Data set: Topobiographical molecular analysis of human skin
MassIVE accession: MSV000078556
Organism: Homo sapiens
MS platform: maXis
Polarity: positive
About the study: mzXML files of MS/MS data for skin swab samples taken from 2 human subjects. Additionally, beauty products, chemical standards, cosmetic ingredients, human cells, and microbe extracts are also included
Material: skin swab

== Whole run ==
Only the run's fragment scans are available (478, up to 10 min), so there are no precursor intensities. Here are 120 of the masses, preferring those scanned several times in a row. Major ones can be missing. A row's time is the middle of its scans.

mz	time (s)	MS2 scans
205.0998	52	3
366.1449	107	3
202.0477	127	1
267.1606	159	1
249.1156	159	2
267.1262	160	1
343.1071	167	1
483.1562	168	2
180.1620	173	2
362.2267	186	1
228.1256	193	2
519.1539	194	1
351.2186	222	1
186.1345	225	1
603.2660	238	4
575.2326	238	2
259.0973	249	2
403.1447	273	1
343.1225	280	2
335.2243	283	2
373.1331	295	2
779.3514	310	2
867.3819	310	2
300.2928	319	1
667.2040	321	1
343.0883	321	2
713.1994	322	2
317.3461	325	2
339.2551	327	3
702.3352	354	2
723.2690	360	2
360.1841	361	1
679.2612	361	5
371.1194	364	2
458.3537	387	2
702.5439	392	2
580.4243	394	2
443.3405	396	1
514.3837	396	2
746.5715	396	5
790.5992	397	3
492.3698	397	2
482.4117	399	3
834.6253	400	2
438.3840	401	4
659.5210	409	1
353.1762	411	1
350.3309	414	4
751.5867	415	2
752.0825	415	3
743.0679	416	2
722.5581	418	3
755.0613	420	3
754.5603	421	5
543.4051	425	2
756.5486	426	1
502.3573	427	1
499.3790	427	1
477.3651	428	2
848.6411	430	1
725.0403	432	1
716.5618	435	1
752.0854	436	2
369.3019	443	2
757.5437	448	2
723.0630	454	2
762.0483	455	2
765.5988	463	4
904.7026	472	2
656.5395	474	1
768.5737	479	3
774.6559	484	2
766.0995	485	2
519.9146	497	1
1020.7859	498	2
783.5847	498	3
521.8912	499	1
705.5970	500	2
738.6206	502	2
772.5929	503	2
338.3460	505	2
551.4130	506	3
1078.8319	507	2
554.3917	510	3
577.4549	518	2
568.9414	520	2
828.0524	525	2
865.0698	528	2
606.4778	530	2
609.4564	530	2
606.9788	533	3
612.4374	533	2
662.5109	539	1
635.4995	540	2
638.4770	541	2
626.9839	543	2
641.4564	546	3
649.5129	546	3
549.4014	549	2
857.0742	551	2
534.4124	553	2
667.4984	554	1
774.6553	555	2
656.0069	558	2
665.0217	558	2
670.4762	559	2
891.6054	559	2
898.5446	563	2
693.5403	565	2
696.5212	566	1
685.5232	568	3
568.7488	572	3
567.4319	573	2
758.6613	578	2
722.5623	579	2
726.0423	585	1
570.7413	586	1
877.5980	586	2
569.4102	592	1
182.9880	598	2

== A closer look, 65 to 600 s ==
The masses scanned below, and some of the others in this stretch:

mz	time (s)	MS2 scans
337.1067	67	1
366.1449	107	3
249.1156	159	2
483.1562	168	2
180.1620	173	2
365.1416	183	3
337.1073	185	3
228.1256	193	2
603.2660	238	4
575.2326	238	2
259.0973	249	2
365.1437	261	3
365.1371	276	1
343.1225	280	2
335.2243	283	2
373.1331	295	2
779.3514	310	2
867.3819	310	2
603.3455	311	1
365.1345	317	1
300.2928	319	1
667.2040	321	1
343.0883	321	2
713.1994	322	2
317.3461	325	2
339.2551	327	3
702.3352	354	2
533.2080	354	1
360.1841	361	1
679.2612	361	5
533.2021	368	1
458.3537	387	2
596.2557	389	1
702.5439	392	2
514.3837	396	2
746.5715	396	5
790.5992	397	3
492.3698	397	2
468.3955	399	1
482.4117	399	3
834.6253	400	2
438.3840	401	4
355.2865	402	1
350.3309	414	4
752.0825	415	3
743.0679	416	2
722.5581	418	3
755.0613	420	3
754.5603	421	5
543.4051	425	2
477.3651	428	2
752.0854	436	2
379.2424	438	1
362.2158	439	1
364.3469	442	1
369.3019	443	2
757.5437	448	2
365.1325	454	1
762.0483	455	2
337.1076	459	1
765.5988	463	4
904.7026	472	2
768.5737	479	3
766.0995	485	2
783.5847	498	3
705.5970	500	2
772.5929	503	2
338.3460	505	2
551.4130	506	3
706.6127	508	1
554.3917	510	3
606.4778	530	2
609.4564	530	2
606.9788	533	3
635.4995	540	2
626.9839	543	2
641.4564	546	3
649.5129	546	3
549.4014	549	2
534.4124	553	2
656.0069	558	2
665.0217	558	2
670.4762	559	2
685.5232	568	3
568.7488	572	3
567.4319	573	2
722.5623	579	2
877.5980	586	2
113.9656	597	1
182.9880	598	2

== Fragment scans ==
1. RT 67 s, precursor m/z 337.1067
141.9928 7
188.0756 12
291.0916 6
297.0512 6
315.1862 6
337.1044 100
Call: Composition C18H18NaO5+; not identified further. Another ion of the same compound would help confirm this.

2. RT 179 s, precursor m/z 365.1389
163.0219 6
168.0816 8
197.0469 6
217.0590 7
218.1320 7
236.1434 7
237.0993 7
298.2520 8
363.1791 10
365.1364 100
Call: Ion formula probably C20H22NaO5+. Another ion of the same compound would help confirm this.

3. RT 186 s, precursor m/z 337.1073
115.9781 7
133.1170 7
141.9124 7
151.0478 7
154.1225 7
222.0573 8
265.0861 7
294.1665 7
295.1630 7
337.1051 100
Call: Ion formula probably C18H18NaO5+. Another ion of the same compound would help confirm this.

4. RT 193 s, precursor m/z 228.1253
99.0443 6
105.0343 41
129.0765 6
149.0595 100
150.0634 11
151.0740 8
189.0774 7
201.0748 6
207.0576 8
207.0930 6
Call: [M+NH4]+ of C11H14O4, probably 2-(2-Hydroxyethoxy)ethyl benzoate, O=C(OCCOCCO)c1ccccc1. Class: Benzene and substituted derivatives.
Chance of each structure for C11H14O4 [M+NH4]+: 2-(2-Hydroxyethoxy)ethyl benzoate, O=C(OCCOCCO)c1ccccc1: 0.79; none of these: 0.21
Peak formulas, by exact mass: 99.0443: C5H7O2+; 105.0343: C7H5O+ benzoyl; 149.0595: C9H9O2+; 151.0740: C9H11O2+ loss of C2H7NO2

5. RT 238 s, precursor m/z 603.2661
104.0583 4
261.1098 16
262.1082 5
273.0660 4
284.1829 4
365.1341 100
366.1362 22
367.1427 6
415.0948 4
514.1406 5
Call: Ion formula probably C29H39N4O10+.
Chance of each structure for C29H38N4O10 [M+H]+: CN(C)C1C(=O)C(C(=O)NCNCCCCC(N)C(=O)O)=C(O)C2(O)C(=O)C3=C(O)c4c(O)cccc4C(C)(O)C3CC12: 0.25; none of these: 0.75
Peak formulas, by exact mass: 367.1427: C12H23N4O9+

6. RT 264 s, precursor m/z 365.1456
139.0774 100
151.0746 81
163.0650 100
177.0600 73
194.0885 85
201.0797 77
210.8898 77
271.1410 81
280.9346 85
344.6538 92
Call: Ion formula probably C19H22N2NaO4+. Another ion of the same compound would help confirm this.

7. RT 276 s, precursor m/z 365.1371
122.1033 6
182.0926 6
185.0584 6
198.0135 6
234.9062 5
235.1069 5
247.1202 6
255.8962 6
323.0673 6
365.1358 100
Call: Composition C20H22NaO5+; not identified further. Another ion of the same compound would help confirm this.

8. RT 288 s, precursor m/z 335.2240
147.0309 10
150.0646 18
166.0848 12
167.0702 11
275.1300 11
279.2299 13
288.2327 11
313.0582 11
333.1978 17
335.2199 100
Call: Ion formula probably C20H31O4+. A better scan would help confirm this.

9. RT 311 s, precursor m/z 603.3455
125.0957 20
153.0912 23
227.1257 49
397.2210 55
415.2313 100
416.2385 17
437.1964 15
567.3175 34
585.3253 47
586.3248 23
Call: Ion formula probably C30H51O12+.
Peak formulas, by exact mass: 125.0957: C8H13O+; 153.0912: C9H13O2+; 227.1257: C12H19O4+; 397.2210: C21H33O7+; 415.2313: C21H35O8+; 437.1964: C19H33O11+; 567.3175: C30H47O10+ loss of 2 H2O; 585.3253: C30H49O11+ loss of H2O

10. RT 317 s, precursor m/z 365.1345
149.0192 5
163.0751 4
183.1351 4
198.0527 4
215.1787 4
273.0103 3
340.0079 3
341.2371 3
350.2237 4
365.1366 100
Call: Composition C20H22NaO5+; not identified further. Another ion of the same compound would help confirm this.

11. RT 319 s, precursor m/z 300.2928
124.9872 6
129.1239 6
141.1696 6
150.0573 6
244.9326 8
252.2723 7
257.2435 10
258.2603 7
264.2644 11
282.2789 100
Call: Ion formula probably C18H38NO2+.
Peak formulas, by exact mass: 257.2435: C16H33O2+ loss of C2H5N; 264.2644: C18H34N+ loss of 2 H2O; 282.2789: C18H36NO+ loss of H2O

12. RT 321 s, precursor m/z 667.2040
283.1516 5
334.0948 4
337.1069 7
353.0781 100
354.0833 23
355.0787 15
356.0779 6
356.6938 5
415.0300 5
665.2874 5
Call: Ion formula probably C32H36NaO14+. A better scan would help confirm this.
Peak formulas, by exact mass: 415.0300: C19H11O11+

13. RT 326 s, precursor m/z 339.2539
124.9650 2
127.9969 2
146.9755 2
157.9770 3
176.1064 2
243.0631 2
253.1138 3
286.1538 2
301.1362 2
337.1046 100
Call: Ion formula probably C18H36NaO4+. Some main peaks are unassigned, so the spectrum may be mixed.

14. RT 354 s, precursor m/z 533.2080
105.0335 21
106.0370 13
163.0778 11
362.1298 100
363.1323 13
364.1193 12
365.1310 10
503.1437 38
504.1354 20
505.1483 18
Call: [M+H]+ of C26H25FN8O4, probably C#CCN(Cc1cc2c(=O)[nH]c(C)nc2cc1C)c1ccc(C(=O)NC(CCc2nn[nH]n2)C(=O)O)c(F)c1. Class: Benzene and substituted derivatives.
Chance of each structure for C26H25FN8O4 [M+H]+: C#CCN(Cc1cc2c(=O)[nH]c(C)nc2cc1C)c1ccc(C(=O)NC(CCc2nn[nH]n2)C(=O)O)c(F)c1: 0.76; none of these: 0.24

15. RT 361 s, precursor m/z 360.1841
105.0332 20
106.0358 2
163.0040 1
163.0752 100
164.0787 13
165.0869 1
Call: Likely Di(propylene glycol) dibenzoate, CC(COCC(C)OC(=O)c1ccccc1)OC(=O)c1ccccc1 or a close isomer (C20H22O5, [M+NH4]+). Class: Benzene and substituted derivatives.
Chance of each structure for C20H22O5 [M+NH4]+: Di(propylene glycol) dibenzoate, CC(COCC(C)OC(=O)c1ccccc1)OC(=O)c1ccccc1: 0.31; 2-(2-benzoyloxypropoxy)propyl benzoate, CC(COC(=O)c1ccccc1)OCC(C)OC(=O)c1ccccc1: 0.14; 2-(1-benzoyloxypropan-2-yloxy)propyl benzoate, CC(COC(=O)c1ccccc1)OC(C)COC(=O)c1ccccc1: 0.06; 3-(3-benzoyloxypropoxy)propyl benzoate, O=C(OCCCOCCCOC(=O)c1ccccc1)c1ccccc1: 0.04; none of these: 0.45
Peak formulas, by exact mass: 105.0332: C7H5O+; 163.0752: C10H11O2+

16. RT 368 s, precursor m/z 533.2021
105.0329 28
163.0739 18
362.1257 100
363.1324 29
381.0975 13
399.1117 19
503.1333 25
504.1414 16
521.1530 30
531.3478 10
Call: [M+H]+ of C26H25FN8O4, probably C#CCN(Cc1cc2c(=O)[nH]c(C)nc2cc1C)c1ccc(C(=O)NC(CCc2nn[nH]n2)C(=O)O)c(F)c1. A better scan would help confirm this.
Chance of each structure for C26H25FN8O4 [M+H]+: C#CCN(Cc1cc2c(=O)[nH]c(C)nc2cc1C)c1ccc(C(=O)NC(CCc2nn[nH]n2)C(=O)O)c(F)c1: 0.72; none of these: 0.28

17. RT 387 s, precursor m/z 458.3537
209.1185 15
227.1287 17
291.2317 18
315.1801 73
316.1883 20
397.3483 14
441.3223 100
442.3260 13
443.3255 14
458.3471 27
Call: [M+NH4]+ of C25H44O6; a weak lead is CCCCCCC(C)(C)c1ccc(OCCOCCOCCOCCOCCO)cc1 or something close to it.
Chance of each structure for C25H44O6 [M+NH4]+: CCCCCCC(C)(C)c1ccc(OCCOCCOCCOCCOCCO)cc1: 0.42; CCCCCCCCCc1ccc(OCCOCCOCCOCCOCCO)cc1: 0.06; CCCCCC(C)(CC)c1ccc(OCCOCCOCCOCCOCCO)cc1: 0.04; none of these: 0.48
Peak formulas, by exact mass: 315.1801: C16H27O6+; 441.3223: C25H45O6+ loss of NH3; 458.3471: precursor

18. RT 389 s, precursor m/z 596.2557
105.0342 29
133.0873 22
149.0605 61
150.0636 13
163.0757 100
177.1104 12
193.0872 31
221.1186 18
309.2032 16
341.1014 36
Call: Ion formula probably C25H42NO15+.
Peak formulas, by exact mass: 105.0342: C7H5O+; 149.0605: C9H9O2+; 163.0757: C10H11O2+; 177.1104: C8H17O4+; 309.2032: C18H29O4+

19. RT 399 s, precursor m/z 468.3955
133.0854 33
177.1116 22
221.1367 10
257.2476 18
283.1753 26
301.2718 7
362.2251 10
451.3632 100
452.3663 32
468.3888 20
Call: [M+NH4]+ of C24H50O7; a weak lead is Hexaethylene glycol monododecyl ether, CCCCCCCCCCCCOCCOCCOCCOCCOCCOCCO or something close to it. Class: Organooxygen compounds.
Peak formulas, by exact mass: 257.2476: C16H33O2+; 283.1753: C12H27O7+; 451.3632: C24H51O7+ loss of NH3; 468.3888: precursor

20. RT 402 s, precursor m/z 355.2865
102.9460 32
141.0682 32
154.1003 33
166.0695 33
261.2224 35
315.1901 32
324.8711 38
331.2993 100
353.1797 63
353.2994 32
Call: Ion formula probably C21H39O4+. A better scan would help confirm this.

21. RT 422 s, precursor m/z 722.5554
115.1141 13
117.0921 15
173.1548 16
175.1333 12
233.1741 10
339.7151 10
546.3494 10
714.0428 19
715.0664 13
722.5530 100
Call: Ion formula probably C42H76NO8+. Another ion of the same compound would help confirm this.

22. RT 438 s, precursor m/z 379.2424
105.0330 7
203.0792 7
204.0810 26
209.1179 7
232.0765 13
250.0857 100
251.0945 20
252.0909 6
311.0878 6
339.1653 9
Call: [M+NH4]+ of C24H27NO2, probably Octocrylene, CCCCC(CC)COC(=O)C(C#N)=C(c1ccccc1)c1ccccc1. Class: Benzene and substituted derivatives.
Chance of each structure for C24H27NO2 [M+NH4]+: Octocrylene, CCCCC(CC)COC(=O)C(C#N)=C(c1ccccc1)c1ccccc1: 0.74; octan-2-yl 2-cyano-3,3-diphenylprop-2-enoate, CCCCCCC(C)OC(=O)C(C#N)=C(c1ccccc1)c1ccccc1: 0.04; none of these: 0.22
Peak formulas, by exact mass: 105.0330: C7H5O+; 203.0792: C11H11N2O2+; 204.0810: C15H10N+; 250.0857: C16H12NO2+

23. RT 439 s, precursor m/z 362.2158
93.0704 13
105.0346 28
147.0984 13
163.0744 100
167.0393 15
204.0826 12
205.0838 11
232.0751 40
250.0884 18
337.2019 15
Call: Appears at about the same time as scan 22, and the two masses fit one molecule, C24H27NO2, as [M+NH4]+ there and [M+H]+ here. [M+H]+ of C24H27NO2, probably Octocrylene, CCCCC(CC)COC(=O)C(C#N)=C(c1ccccc1)c1ccccc1. Class: Benzene and substituted derivatives.
Chance of each structure for C24H27NO2 [M+H]+: Octocrylene, CCCCC(CC)COC(=O)C(C#N)=C(c1ccccc1)c1ccccc1: 0.84; octan-2-yl 2-cyano-3,3-diphenylprop-2-enoate, CCCCCCC(C)OC(=O)C(C#N)=C(c1ccccc1)c1ccccc1: 0.05; none of these: 0.11
Peak formulas, by exact mass: 93.0704: C7H9+; 105.0346: C7H5O+; 163.0744: C10H11O2+; 232.0751: C16H10NO+

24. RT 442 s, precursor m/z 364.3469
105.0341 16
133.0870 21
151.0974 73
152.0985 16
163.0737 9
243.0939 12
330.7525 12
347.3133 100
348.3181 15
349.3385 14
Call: Likely formula C20H42O4 ([M+NH4]+, ion C20H46NO4+).
Chance of each structure for C20H42O4 [M+NH4]+: 2-[2-(2-tetradecoxyethoxy)ethoxy]ethanol, CCCCCCCCCCCCCCOCCOCCOCCO: 0.45; CC(C)CCCCCCCCCCCOCCOCCOCCO (in silico): 0.04; none of these: 0.51
Peak formulas, by exact mass: 151.0974: C6H15O4+; 347.3133: C20H43O4+ loss of NH3

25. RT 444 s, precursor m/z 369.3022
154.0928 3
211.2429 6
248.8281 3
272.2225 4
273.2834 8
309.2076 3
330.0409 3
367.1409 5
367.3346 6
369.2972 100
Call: Appears at about the same time as scan 24, and the two masses fit one molecule, C20H42O4, as [M+NH4]+ there and [M+Na]+ here. From this scan alone: Ion formula probably C22H41O4+. A better scan would help confirm this.

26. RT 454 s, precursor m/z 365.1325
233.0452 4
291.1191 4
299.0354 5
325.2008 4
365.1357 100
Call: Composition C20H22NaO5+; not identified further. Another ion of the same compound would help confirm this.

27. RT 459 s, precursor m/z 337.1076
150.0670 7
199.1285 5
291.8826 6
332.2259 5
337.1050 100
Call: Ion formula probably C18H18NaO5+. Another ion of the same compound would help confirm this.

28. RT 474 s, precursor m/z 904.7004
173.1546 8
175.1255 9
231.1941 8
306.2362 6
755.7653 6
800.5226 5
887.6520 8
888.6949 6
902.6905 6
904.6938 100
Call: Ion formula probably C46H98NO15+. Another ion of the same compound would help confirm this.

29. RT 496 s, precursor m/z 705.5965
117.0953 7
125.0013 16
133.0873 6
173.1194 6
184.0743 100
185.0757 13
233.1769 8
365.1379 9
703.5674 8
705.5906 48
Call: Likely formula C39H81N2O6P ([M+H]+, ion C39H82N2O6P+). Class: Sphingolipids.

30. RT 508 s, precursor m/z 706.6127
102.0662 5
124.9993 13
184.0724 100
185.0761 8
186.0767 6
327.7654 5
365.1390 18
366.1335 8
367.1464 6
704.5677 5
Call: Ion formula probably C40H85NO6P+.
Peak formulas, by exact mass: 124.9993: C2H6O4P+; 184.0724: C5H15NO4P+

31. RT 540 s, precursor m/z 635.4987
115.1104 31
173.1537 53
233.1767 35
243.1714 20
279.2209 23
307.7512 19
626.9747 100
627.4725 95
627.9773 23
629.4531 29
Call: Ion formula probably C37H67N2O6+. Another ion of the same compound would help confirm this.

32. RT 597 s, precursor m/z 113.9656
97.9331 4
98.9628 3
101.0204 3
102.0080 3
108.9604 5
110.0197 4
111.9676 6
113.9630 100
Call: Likely inorganic or metal-containing ion.

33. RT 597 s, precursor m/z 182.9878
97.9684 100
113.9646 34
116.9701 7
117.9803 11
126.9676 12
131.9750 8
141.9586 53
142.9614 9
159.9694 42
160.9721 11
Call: Likely inorganic or metal-containing ion.

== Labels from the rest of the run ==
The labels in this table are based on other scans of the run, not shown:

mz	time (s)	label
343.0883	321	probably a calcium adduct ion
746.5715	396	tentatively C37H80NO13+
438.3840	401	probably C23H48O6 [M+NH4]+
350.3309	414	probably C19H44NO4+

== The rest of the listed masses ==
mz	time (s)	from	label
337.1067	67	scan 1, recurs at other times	probably C18H18NaO5+ (perhaps background, or a peak's tail)
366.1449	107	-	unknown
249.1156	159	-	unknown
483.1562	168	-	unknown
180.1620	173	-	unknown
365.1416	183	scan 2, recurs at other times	tentatively C20H22NaO5+ (perhaps background, or a peak's tail)
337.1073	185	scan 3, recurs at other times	tentatively C18H18NaO5+ (perhaps background, or a peak's tail)
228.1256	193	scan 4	likely 2-(2-Hydroxyethoxy)ethyl benzoate, C11H14O4 [M+NH4]+, usually a lab contaminant
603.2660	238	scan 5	tentatively C29H39N4O10+
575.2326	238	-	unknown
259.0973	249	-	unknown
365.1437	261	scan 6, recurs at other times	tentatively C19H22N2NaO4+ (perhaps background, or a peak's tail)
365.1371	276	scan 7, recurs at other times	probably C20H22NaO5+ (perhaps background, or a peak's tail)
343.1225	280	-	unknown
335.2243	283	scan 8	tentatively C20H31O4+
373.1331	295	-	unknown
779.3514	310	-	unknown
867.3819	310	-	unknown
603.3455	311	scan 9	tentatively C30H51O12+
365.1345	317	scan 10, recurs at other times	probably C20H22NaO5+ (perhaps background, or a peak's tail)
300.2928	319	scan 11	tentatively C18H38NO2+
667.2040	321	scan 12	tentatively C32H36NaO14+
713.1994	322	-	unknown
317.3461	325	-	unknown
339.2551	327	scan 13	tentatively C18H36NaO4+ (the spectrum may be mixed)
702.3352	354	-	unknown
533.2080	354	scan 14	likely C#CCN(Cc1cc2c(=O)[nH]c(C)nc2cc1C)c1ccc(C(=O)NC(CCc2nn[nH]n2)C(=O)O)c(F)c1, C26H25FN8O4 [M+H]+
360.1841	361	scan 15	likely Di(propylene glycol) dibenzoate or an isomer, C20H22O5 [M+NH4]+, usually a lab contaminant
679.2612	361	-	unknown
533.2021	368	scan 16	likely C#CCN(Cc1cc2c(=O)[nH]c(C)nc2cc1C)c1ccc(C(=O)NC(CCc2nn[nH]n2)C(=O)O)c(F)c1, C26H25FN8O4 [M+H]+
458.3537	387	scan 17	tentatively CCCCCCC(C)(C)c1ccc(OCCOCCOCCOCCOCCO)cc1 or an isomer, C25H44O6 [M+NH4]+, usually a lab contaminant
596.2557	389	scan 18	tentatively C25H42NO15+
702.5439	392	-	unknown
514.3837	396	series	probably a PEG-type polymer or detergent, in a series with steps of C2H4O
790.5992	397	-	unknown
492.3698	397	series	probably a PEG-type polymer or detergent, in a series with steps of C2H4O
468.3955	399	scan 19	tentatively Hexaethylene glycol monododecyl ether or an isomer, C24H50O7 [M+NH4]+, usually a lab contaminant
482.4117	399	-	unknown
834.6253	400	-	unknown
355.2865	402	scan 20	tentatively C21H39O4+
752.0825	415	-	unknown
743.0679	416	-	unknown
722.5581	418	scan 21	tentatively C42H76NO8+
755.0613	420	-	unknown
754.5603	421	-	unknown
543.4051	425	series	probably a PEG-type polymer or detergent, in a series with steps of C2H4O
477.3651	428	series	probably a PEG-type polymer or detergent, in a series with steps of C2H4O
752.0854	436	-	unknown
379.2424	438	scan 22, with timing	probably [M+NH4]+ of the molecule that gives 362.2158 (likely Octocrylene), usually a lab contaminant
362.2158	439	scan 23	likely Octocrylene, C24H27NO2 [M+H]+, usually a lab contaminant
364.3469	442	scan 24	probably C20H42O4 [M+NH4]+
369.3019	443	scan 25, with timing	tentatively C22H41O4+, though it may just be [M+Na]+ of the molecule that gives 364.3469 (C20H42O4)
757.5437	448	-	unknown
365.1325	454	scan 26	probably C20H22NaO5+
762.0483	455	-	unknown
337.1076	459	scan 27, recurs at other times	tentatively C18H18NaO5+ (perhaps background, or a peak's tail)
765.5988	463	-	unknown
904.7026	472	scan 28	tentatively C46H98NO15+
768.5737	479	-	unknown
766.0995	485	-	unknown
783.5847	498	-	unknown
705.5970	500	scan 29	probably C39H81N2O6P [M+H]+
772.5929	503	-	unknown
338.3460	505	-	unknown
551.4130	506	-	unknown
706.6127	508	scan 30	tentatively C40H85NO6P+
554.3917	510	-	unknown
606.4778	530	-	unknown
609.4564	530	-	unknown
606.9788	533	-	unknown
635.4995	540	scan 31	tentatively C37H67N2O6+
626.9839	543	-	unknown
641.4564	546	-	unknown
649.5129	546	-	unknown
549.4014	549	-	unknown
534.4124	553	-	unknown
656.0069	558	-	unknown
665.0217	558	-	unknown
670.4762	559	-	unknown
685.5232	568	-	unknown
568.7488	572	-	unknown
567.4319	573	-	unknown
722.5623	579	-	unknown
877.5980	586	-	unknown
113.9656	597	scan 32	probably an inorganic or metal-containing ion
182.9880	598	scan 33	probably an inorganic or metal-containing ion

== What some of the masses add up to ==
- At 439 s, 2 masses probably come from one molecule, likely Octocrylene (C24H27NO2), usually a lab contaminant: 362.2158 [M+H]+ and 379.2424 [M+NH4]+.